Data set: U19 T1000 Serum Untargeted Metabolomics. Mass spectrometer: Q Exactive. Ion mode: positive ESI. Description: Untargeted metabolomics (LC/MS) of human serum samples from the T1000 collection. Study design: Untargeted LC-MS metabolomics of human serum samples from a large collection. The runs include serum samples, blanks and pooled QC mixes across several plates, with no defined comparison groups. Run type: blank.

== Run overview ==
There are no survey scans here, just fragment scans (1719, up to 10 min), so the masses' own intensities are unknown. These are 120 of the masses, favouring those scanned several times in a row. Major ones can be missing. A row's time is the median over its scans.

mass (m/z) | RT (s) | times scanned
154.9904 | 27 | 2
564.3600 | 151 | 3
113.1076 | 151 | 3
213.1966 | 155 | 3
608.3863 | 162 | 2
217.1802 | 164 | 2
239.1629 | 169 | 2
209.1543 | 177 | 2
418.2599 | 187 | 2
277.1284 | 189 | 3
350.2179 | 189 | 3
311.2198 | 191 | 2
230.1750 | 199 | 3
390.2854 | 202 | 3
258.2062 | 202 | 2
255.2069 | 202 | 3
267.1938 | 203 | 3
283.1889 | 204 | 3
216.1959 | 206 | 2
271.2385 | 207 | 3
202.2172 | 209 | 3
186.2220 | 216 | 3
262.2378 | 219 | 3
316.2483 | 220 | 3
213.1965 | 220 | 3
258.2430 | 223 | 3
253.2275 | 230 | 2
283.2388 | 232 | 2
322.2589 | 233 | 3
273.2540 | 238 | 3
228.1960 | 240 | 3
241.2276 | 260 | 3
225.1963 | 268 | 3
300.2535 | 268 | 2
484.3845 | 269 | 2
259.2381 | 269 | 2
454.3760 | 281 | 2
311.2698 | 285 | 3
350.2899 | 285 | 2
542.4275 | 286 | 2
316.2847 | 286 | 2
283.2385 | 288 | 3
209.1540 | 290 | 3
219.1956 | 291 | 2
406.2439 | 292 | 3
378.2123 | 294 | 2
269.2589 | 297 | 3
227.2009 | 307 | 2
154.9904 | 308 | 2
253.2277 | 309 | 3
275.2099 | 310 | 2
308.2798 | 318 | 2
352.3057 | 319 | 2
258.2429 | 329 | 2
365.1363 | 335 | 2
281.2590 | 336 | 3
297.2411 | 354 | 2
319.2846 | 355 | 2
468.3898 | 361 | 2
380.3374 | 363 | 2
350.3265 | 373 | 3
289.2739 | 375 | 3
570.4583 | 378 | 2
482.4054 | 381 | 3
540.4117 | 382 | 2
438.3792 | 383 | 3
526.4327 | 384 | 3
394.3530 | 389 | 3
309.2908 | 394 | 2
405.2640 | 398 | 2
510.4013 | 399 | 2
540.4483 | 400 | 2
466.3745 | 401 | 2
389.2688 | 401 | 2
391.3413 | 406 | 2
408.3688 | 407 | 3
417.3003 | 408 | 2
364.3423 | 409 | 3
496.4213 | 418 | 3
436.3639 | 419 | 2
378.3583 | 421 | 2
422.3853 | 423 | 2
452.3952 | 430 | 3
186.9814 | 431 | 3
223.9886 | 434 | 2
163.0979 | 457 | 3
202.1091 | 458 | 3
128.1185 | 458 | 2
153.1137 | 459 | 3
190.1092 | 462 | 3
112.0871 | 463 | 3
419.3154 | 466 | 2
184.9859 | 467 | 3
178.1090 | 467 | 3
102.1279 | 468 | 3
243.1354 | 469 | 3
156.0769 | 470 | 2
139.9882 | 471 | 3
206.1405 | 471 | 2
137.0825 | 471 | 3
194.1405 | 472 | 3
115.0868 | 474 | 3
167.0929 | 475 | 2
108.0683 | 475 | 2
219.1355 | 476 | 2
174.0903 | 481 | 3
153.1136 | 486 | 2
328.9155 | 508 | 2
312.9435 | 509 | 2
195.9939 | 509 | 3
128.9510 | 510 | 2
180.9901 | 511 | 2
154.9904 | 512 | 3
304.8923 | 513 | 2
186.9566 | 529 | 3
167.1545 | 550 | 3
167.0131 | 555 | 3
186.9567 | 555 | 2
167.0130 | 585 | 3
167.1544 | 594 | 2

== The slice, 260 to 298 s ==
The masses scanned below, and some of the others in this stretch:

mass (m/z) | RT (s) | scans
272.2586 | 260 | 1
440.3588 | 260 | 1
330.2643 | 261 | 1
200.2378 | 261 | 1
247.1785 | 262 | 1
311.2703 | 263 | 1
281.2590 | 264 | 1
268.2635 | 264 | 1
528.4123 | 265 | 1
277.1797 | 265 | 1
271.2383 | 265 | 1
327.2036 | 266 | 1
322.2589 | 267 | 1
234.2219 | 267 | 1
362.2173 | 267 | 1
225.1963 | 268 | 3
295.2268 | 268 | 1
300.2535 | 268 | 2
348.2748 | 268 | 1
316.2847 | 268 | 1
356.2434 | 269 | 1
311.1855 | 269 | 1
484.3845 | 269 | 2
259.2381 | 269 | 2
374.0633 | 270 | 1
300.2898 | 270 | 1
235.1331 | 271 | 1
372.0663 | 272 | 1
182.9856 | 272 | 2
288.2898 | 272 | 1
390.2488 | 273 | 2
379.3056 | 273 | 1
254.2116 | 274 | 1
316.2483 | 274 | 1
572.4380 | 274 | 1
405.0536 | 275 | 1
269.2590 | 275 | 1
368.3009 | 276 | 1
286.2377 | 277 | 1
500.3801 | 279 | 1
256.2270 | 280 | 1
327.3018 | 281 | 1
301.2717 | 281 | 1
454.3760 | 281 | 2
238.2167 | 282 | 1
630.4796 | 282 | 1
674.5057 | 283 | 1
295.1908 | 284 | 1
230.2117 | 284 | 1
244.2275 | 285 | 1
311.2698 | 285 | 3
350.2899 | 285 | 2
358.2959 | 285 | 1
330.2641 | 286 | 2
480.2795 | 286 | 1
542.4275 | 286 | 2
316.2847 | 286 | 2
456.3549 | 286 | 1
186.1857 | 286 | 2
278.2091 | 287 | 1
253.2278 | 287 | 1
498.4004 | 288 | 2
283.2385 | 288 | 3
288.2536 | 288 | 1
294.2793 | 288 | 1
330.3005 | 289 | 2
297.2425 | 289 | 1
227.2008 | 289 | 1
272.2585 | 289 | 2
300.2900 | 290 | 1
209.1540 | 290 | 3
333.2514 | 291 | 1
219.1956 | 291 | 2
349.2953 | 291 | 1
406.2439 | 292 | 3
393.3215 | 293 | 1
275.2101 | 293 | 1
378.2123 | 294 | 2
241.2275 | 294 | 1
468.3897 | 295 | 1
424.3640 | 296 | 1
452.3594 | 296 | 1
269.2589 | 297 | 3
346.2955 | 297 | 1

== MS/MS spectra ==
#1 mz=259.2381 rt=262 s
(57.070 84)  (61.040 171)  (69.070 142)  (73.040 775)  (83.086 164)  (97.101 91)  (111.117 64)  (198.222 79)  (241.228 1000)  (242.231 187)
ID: Ion C14H31N2O2+, likely [M+H]+ of C14H30N2O2; structure open.
Peak formulas, by exact mass:
- 241.228: C14H29N2O+ loss of H2O
- 198.222: C13H28N+ loss of CH3NO2
- 111.117: C8H15+
- 97.101: C7H13+
- 83.086: C6H11+
- 73.040: C2H5N2O+
- 69.070: C5H9+
- 57.070: C4H9+

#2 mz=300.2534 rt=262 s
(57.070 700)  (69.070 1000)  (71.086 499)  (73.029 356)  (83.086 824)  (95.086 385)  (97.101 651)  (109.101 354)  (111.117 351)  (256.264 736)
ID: Composition C17H34NO3+; not identified further.
Peak formulas, by exact mass:
- 256.264: C16H34NO+ loss of CO2
- 111.117: C8H15+
- 109.101: C8H13+
- 97.101: C7H13+
- 95.086: C7H11+
- 83.086: C6H11+
- 73.029: C3H5O2+
- 71.086: C5H11+
- 69.070: C5H9+
- 57.070: C4H9+

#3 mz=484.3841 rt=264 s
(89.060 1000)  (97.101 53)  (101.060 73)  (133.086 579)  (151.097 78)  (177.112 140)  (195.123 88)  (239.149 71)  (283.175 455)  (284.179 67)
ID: Ion C24H54NO8+, likely [M+NH4]+ of C24H50O8; structure open.
Peak formulas, by exact mass:
- 283.175: C12H27O7+
- 239.149: C10H23O6+
- 195.123: C8H19O5+
- 177.112: C8H17O4+
- 151.097: C6H15O4+
- 133.086: C6H13O3+
- 101.060: C5H9O2+
- 97.101: C7H13+
- 89.060: C4H9O2+
Structure candidates for C24H50O8 [M+NH4]+, most likely first:
- OCCCCCCCCCCCCOCCOCCOCCOCCOCCOCCO 0.26
- CCCCCCCCCCC(O)COCCOCCOCCOCCOCCOCCO 0.06
- none of these 0.68

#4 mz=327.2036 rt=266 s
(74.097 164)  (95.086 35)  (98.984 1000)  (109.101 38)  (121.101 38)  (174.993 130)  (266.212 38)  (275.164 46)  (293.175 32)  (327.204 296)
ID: Best ion formula, uncertain: C18H28N2NaO2+. This ion alone may not settle the call.
Peak formulas, by exact mass:
- 327.204: C18H28N2NaO2+ precursor
- 74.097: C4H12N+

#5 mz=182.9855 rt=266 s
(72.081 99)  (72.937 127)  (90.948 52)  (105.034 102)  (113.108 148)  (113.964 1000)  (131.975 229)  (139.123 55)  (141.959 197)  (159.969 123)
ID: Likely inorganic or metal-containing ion.

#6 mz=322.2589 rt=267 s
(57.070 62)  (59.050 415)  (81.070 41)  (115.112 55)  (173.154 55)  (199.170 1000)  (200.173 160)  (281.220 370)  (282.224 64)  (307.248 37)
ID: Ion C16H36NO5+, likely [M+NH4]+ of C16H32O5; structure open. Much of the strong signal is not assigned to this ion.

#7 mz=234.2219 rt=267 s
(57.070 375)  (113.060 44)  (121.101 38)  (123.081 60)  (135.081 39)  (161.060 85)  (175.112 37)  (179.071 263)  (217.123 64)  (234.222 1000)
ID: Composition C16H28N+; not identified further.

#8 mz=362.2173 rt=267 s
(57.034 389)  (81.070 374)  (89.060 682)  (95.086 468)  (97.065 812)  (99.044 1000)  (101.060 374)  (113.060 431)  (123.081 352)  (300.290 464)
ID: Ion C17H32NO7+, likely [M+NH4]+ of C17H28O7; structure open. This scan alone may not settle the call.
Peak formulas, by exact mass:
- 123.081: C8H11O+
- 113.060: C6H9O2+
- 101.060: C5H9O2+
- 99.044: C5H7O2+
- 97.065: C6H9O+
- 95.086: C7H11+
- 89.060: C4H9O2+
- 81.070: C6H9+
- 57.034: C3H5O+

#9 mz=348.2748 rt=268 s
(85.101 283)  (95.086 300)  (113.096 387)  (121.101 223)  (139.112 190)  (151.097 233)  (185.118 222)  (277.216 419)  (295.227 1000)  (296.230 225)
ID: A weak lead: FA 18:1;O3, C18H34O5, [M+NH4]+.
Peak formulas, by exact mass:
- 295.227: C18H31O3+ loss of 2 H2O + NH3
- 277.216: C18H29O2+
- 185.118: C10H17O3+
- 151.097: C6H15O4+
- 139.112: C9H15O+
- 121.101: C9H13+
- 113.096: C7H13O+
- 95.086: C7H11+
- 85.101: C6H13+

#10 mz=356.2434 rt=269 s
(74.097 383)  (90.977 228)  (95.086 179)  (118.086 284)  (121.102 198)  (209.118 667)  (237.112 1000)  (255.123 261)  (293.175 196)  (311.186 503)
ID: Best ion formula, uncertain: C19H34NO5+.
Peak formulas, by exact mass:
- 311.186: C17H27O5+ loss of C2H7N
- 293.175: C17H25O4+
- 255.123: C13H19O5+
- 209.118: C12H17O3+
- 121.102: C9H13+
- 95.086: C7H11+

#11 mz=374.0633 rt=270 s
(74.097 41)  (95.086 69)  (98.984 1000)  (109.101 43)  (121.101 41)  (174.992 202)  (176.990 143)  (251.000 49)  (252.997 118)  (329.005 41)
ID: Small ions: 95.086 C7H11+. Candidate ion formulas, none certain: C12H18NNaO9P+ 0.08. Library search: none.

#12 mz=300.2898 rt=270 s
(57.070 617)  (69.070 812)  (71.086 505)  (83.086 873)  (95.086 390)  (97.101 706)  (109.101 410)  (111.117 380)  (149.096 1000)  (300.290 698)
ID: Composition C18H38NO2+; not identified further.
Peak formulas, by exact mass:
- 300.290: C18H38NO2+ precursor
- 111.117: C8H15+
- 109.101: C8H13+
- 97.101: C7H13+
- 95.086: C7H11+
- 83.086: C6H11+
- 71.086: C5H11+
- 69.070: C5H9+
- 57.070: C4H9+

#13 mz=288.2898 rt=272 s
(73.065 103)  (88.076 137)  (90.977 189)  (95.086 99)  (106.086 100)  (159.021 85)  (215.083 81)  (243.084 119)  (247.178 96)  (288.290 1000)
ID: Best ion formula, uncertain: C17H38NO2+.
Peak formulas, by exact mass:
- 288.290: C17H38NO2+ precursor
- 106.086: C4H12NO2+
- 95.086: C7H11+
- 88.076: C4H10NO+
- 73.065: C4H9O+

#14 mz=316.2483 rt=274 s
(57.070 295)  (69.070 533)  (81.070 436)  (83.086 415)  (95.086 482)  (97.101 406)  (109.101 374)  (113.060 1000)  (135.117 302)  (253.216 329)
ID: Composition C17H34NO4+; not identified further.
Peak formulas, by exact mass:
- 253.216: C16H29O2+ loss of CH5NO2
- 135.117: C10H15+
- 113.060: C6H9O2+
- 109.101: C8H13+
- 97.101: C7H13+
- 95.086: C7H11+
- 83.086: C6H11+
- 81.070: C6H9+
- 69.070: C5H9+
- 57.070: C4H9+

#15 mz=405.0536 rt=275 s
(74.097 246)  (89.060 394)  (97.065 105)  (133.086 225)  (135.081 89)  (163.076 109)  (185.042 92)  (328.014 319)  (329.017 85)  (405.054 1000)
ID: Small ions: 135.081 C9H11O+, 133.086 C6H13O3+, 89.060 C4H9O2+, 74.097 C4H12N+. Possible markers: 133.086 (polyethylene glycol unit), 89.060 (polyethylene glycol unit). Candidate ion formulas, none certain: C21H13N2O5S+ 0.25. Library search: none.

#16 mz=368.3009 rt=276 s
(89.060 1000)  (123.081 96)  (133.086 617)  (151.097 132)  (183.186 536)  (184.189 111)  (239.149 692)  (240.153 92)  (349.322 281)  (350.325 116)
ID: Ion C18H42NO6+, likely [M+NH4]+ of C18H38O6; structure open. Class: Organooxygen compounds.
Peak formulas, by exact mass:
- 239.149: C10H23O6+
- 151.097: C6H15O4+
- 133.086: C6H13O3+
- 123.081: C8H11O+
- 89.060: C4H9O2+
Structure candidates for C18H38O6 [M+NH4]+, most likely first:
- 3,6,9,12,15-Pentaoxatricosan-1-ol, CCCCCCCCOCCOCCOCCOCCOCCO 0.10
- CCCCCCC(C)OCCOCCOCCOCCOCCO 0.03
- none of these 0.87

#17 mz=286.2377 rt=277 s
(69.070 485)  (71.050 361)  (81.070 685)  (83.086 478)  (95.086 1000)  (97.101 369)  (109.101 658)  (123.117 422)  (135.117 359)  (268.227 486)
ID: Composition C16H32NO3+; not identified further.
Peak formulas, by exact mass:
- 268.227: C16H30NO2+ loss of H2O
- 135.117: C10H15+
- 123.117: C9H15+
- 109.101: C8H13+
- 97.101: C7H13+
- 95.086: C7H11+
- 83.086: C6H11+
- 81.070: C6H9+
- 71.050: C4H7O+
- 69.070: C5H9+

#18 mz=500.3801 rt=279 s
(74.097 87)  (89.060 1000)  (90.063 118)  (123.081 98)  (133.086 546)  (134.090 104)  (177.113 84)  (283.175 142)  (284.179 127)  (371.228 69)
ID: Ion C24H54NO9+, likely [M+NH4]+ of C24H50O9; structure open. Class: Organooxygen compounds. This scan alone may not settle the call.
Peak formulas, by exact mass:
- 371.228: C16H35O9+
- 283.175: C12H27O7+
- 177.113: C8H17O4+
- 133.086: C6H13O3+
- 123.081: C8H11O+
- 89.060: C4H9O2+

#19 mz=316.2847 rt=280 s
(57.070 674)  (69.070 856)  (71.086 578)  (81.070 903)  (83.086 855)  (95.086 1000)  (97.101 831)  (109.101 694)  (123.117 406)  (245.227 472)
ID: Composition C18H38NO3+; not identified further.
Peak formulas, by exact mass:
- 245.227: C18H29+
- 123.117: C9H15+
- 109.101: C8H13+
- 97.101: C7H13+
- 95.086: C7H11+
- 83.086: C6H11+
- 81.070: C6H9+
- 71.086: C5H11+
- 69.070: C5H9+
- 57.070: C4H9+

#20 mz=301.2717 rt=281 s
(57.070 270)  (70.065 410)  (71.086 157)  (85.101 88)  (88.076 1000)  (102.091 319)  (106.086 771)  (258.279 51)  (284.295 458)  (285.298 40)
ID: Small ions: 88.076 C4H10NO+, 85.101 C6H13+, 71.086 C5H11+, 70.065 C4H8N+, 57.070 C4H9+. Possible markers: 70.065 (proline immonium). No formula scored well. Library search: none.

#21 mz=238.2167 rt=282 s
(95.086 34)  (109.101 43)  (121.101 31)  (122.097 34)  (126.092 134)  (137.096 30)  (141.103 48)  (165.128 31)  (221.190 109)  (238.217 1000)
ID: Composition C15H28NO+; not identified further.
Peak formulas, by exact mass:
- 238.217: C15H28NO+ precursor
- 221.190: C15H25O+ loss of NH3
- 165.128: C11H17O+ loss of C4H11N
- 137.096: C9H13O+
- 126.092: C7H12NO+
- 122.097: C8H12N+
- 121.101: C9H13+
- 109.101: C8H13+
- 95.086: C7H11+

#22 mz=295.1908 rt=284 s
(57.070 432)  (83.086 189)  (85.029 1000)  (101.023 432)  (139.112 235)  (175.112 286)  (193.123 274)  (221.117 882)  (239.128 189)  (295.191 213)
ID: Ion C17H27O4+, likely [M+H]+ of C17H26O4; structure open.
Peak formulas, by exact mass:
- 295.191: C17H27O4+ precursor
- 239.128: C13H19O4+ loss of C4H8
- 221.117: C13H17O3+ loss of C4H10O
- 193.123: C12H17O2+
- 175.112: C12H15O+
- 139.112: C9H15O+
- 101.023: C4H5O3+
- 85.029: C4H5O2+
- 83.086: C6H11+
- 57.070: C4H9+

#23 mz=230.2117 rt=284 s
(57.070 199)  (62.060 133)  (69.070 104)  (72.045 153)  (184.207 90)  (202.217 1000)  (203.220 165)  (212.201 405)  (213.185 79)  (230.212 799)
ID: Composition C13H28NO2+; not identified further.
Peak formulas, by exact mass:
- 230.212: C13H28NO2+ precursor
- 213.185: C13H25O2+ loss of NH3
- 212.201: C13H26NO+ loss of H2O
- 202.217: C12H28NO+ loss of CO
- 184.207: C12H26N+ loss of CH2O2
- 72.045: C3H6NO+
- 69.070: C5H9+
- 62.060: C2H8NO+
- 57.070: C4H9+

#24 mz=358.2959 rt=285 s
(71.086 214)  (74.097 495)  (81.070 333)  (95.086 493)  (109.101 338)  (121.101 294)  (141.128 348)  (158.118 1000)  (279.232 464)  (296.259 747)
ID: Composition C20H40NO4+; not identified further.
Peak formulas, by exact mass:
- 296.259: C18H34NO2+ loss of C2H6O2
- 279.232: C18H31O2+
- 158.118: C8H16NO2+
- 141.128: C9H17O+
- 121.101: C9H13+
- 109.101: C8H13+
- 95.086: C7H11+
- 81.070: C6H9+
- 71.086: C5H11+

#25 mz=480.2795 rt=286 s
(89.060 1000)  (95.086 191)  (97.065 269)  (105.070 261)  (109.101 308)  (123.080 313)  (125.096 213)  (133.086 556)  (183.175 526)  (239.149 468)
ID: Small ions: 133.086 C6H13O3+, 125.096 C8H13O+, 109.101 C8H13+, 105.070 C8H9+, 97.065 C6H9O+, 95.086 C7H11+, 89.060 C4H9O2+. Possible markers: 133.086 (polyethylene glycol unit), 89.060 (polyethylene glycol unit). Candidate ion formulas, none certain: C22H42NO10+ 0.48. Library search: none.

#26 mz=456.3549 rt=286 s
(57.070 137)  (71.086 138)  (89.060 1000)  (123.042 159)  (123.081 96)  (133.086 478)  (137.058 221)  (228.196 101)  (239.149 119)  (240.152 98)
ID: Ion C22H50NO8+, likely [M+NH4]+ of C22H46O8; structure open. This scan alone may not settle the call.
Peak formulas, by exact mass:
- 239.149: C10H23O6+
- 228.196: C13H26NO2+
- 133.086: C6H13O3+
- 123.081: C8H11O+
- 89.060: C4H9O2+
- 71.086: C5H11+
- 57.070: C4H9+

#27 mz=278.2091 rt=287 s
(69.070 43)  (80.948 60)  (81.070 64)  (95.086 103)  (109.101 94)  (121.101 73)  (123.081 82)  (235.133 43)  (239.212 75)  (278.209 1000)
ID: Composition C15H29NNaO2+; not identified further. This ion alone may not settle the call.
Peak formulas, by exact mass:
- 278.209: C15H29NNaO2+ precursor
- 123.081: C8H11O+
- 121.101: C9H13+
- 109.101: C8H13+
- 95.086: C7H11+
- 81.070: C6H9+
- 69.070: C5H9+

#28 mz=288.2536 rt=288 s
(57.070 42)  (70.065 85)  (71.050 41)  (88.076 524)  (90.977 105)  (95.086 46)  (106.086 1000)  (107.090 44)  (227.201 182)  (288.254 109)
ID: [M+H]+, C16H33NO3, C(C)CCCCCCCCCC(=O)N(CCO)CCO, Lauryl diethanolamide [level 2] Chain isomers are possible. (Fatty Acyls).
Peak formulas, by exact mass:
- 288.254: C16H34NO3+ precursor
- 227.201: C14H27O2+ loss of C2H7NO
- 106.086: C4H12NO2+
- 95.086: C7H11+
- 88.076: C4H10NO+
- 70.065: C4H8N+
- 57.070: C4H9+

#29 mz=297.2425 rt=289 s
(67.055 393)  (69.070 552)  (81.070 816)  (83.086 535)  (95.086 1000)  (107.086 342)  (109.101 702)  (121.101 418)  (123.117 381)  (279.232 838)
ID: Composition C18H33O3+; not identified further.
Peak formulas, by exact mass:
- 279.232: C18H31O2+ loss of H2O
- 123.117: C9H15+
- 121.101: C9H13+
- 109.101: C8H13+
- 107.086: C8H11+
- 95.086: C7H11+
- 83.086: C6H11+
- 81.070: C6H9+
- 69.070: C5H9+
- 67.055: C5H7+

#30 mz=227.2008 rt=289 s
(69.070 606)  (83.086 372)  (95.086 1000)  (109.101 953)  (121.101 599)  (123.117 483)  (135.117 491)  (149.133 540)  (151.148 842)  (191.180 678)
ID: Composition C14H27O2+; not identified further.
Peak formulas, by exact mass:
- 191.180: C14H23+ loss of 2 H2O
- 151.148: C11H19+ loss of C3H8O2
- 149.133: C11H17+
- 123.117: C9H15+
- 121.101: C9H13+
- 109.101: C8H13+
- 95.086: C7H11+
- 83.086: C6H11+
- 69.070: C5H9+

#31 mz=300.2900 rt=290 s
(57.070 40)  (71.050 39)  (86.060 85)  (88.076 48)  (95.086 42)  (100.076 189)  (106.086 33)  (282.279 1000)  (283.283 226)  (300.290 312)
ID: Level 3: C18H37NO2 | [M+H]+ | SPB 18:1;O2 or isomer. Belongs to sphingoid base.
Peak formulas, by exact mass:
- 300.290: C18H38NO2+ precursor
- 282.279: C18H36NO+ loss of H2O
- 95.086: C7H11+
- 86.060: C4H8NO+
- 71.050: C4H7O+

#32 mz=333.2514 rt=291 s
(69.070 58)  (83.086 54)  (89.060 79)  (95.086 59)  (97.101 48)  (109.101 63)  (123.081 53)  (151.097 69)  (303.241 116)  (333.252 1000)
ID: Best ion formula, uncertain: C18H34N2NaO2+. This ion alone may not settle the call.
Peak formulas, by exact mass:
- 333.252: C18H34N2NaO2+ precursor
- 303.241: C17H32N2NaO+ loss of CH2O
- 123.081: C8H11O+
- 109.101: C8H13+
- 97.101: C7H13+
- 95.086: C7H11+
- 83.086: C6H11+
- 69.070: C5H9+

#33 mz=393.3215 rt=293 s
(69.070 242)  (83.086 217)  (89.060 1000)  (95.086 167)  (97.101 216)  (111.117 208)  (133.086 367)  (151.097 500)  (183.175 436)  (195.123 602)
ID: Ion C21H45O6+, likely [M+H]+ of C21H44O6; structure open.
Peak formulas, by exact mass:
- 195.123: C8H19O5+
- 183.175: C12H23O+
- 151.097: C6H15O4+
- 111.117: C8H15+
- 97.101: C7H13+
- 95.086: C7H11+
- 83.086: C6H11+
- 69.070: C5H9+

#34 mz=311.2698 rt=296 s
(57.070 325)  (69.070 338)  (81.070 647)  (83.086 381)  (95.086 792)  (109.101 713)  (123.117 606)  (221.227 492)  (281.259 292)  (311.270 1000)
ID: Composition C18H35N2O2+; not identified further.
Peak formulas, by exact mass:
- 311.270: C18H35N2O2+ precursor
- 281.259: C17H33N2O+ loss of CH2O
- 221.227: C16H29+ loss of C2H6N2O2
- 123.117: C9H15+
- 109.101: C8H13+
- 95.086: C7H11+
- 83.086: C6H11+
- 81.070: C6H9+
- 69.070: C5H9+
- 57.070: C4H9+

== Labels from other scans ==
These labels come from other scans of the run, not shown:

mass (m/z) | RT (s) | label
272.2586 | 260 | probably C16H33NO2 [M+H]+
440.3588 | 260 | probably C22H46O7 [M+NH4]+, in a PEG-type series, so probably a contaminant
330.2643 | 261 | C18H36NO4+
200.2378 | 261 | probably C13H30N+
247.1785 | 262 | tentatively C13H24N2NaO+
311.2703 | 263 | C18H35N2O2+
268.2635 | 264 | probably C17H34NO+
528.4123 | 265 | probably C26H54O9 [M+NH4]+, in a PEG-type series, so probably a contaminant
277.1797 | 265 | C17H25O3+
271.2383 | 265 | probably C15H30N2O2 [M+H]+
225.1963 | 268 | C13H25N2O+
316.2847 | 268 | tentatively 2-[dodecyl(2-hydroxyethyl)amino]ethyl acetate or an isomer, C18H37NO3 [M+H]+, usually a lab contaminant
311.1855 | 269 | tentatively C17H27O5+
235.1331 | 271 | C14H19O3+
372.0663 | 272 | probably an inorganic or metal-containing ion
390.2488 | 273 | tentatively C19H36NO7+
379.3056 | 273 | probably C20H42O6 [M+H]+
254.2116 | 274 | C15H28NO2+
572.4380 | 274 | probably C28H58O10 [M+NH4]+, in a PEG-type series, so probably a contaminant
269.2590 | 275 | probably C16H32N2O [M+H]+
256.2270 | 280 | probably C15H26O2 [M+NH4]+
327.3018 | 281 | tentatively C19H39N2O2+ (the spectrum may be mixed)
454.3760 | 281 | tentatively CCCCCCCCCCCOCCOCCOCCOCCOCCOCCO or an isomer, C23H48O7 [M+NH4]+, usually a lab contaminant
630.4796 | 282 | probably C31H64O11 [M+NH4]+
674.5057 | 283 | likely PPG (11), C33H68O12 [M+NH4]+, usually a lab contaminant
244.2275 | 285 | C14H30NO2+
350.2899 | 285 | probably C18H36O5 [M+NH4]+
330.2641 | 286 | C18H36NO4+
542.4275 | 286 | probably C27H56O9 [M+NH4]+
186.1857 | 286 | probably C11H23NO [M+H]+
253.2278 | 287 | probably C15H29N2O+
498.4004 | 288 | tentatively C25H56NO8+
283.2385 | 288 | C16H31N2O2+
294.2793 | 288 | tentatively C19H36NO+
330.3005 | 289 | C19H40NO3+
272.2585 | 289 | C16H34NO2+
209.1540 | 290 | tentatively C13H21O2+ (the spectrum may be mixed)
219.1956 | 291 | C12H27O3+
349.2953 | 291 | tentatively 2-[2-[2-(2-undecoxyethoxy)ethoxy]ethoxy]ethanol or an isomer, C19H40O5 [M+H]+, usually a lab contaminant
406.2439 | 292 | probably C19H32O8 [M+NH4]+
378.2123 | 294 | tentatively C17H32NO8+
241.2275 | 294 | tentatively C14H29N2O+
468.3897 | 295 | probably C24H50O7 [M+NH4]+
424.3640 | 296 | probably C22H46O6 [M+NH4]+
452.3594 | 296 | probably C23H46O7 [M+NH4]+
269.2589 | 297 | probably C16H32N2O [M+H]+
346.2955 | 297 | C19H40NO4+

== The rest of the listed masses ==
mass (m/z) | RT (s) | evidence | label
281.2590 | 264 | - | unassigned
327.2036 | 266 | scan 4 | tentatively C18H28N2NaO2+
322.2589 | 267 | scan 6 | probably C16H32O5 [M+NH4]+ (the spectrum may be mixed)
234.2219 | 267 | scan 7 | probably C16H28N+
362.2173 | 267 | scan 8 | probably C17H28O7 [M+NH4]+
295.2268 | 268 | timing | probably [M+H-2H2O]+ of the molecule that gives 348.2748 (tentatively FA 18:1;O3)
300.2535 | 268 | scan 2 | C17H34NO3+
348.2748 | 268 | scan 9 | tentatively FA 18:1;O3, C18H34O5 [M+NH4]+
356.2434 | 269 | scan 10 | tentatively C19H34NO5+
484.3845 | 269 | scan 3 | probably C24H50O8 [M+NH4]+, in a PEG-type series, so probably a contaminant
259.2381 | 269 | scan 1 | probably C14H30N2O2 [M+H]+
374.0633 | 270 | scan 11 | unassigned
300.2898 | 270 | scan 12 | C18H38NO2+
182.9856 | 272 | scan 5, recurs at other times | probably an inorganic or metal-containing ion (perhaps background, or a peak's tail)
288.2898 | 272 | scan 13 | tentatively C17H38NO2+
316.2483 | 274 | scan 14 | C17H34NO4+
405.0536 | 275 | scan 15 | unassigned
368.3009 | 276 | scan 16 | probably C18H38O6 [M+NH4]+
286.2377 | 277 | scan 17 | C16H32NO3+
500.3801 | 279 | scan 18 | probably C24H50O9 [M+NH4]+
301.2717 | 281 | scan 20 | unassigned
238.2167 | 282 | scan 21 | C15H28NO+
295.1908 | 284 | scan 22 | probably C17H26O4 [M+H]+
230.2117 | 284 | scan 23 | C13H28NO2+
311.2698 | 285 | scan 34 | C18H35N2O2+
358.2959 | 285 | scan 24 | C20H40NO4+
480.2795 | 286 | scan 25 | unassigned
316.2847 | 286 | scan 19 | C18H38NO3+
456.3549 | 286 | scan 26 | probably C22H46O8 [M+NH4]+
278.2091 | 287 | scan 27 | probably C15H29NNaO2+
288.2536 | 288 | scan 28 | putatively Lauryl diethanolamide or an isomer, C16H33NO3 [M+H]+, usually a lab contaminant
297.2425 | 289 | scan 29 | C18H33O3+
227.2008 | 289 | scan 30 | C14H27O2+
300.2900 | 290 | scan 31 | tentatively SPB 18:1;O2 or an isomer, C18H37NO2 [M+H]+
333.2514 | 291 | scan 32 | tentatively C18H34N2NaO2+
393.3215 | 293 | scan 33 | probably C21H44O6 [M+H]+
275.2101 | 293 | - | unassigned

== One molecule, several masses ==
- At 268 s, 2 masses probably come from one molecule, tentatively FA 18:1;O3 (C18H34O5): 348.2748 [M+NH4]+ and 295.2268 [M+H-2H2O]+.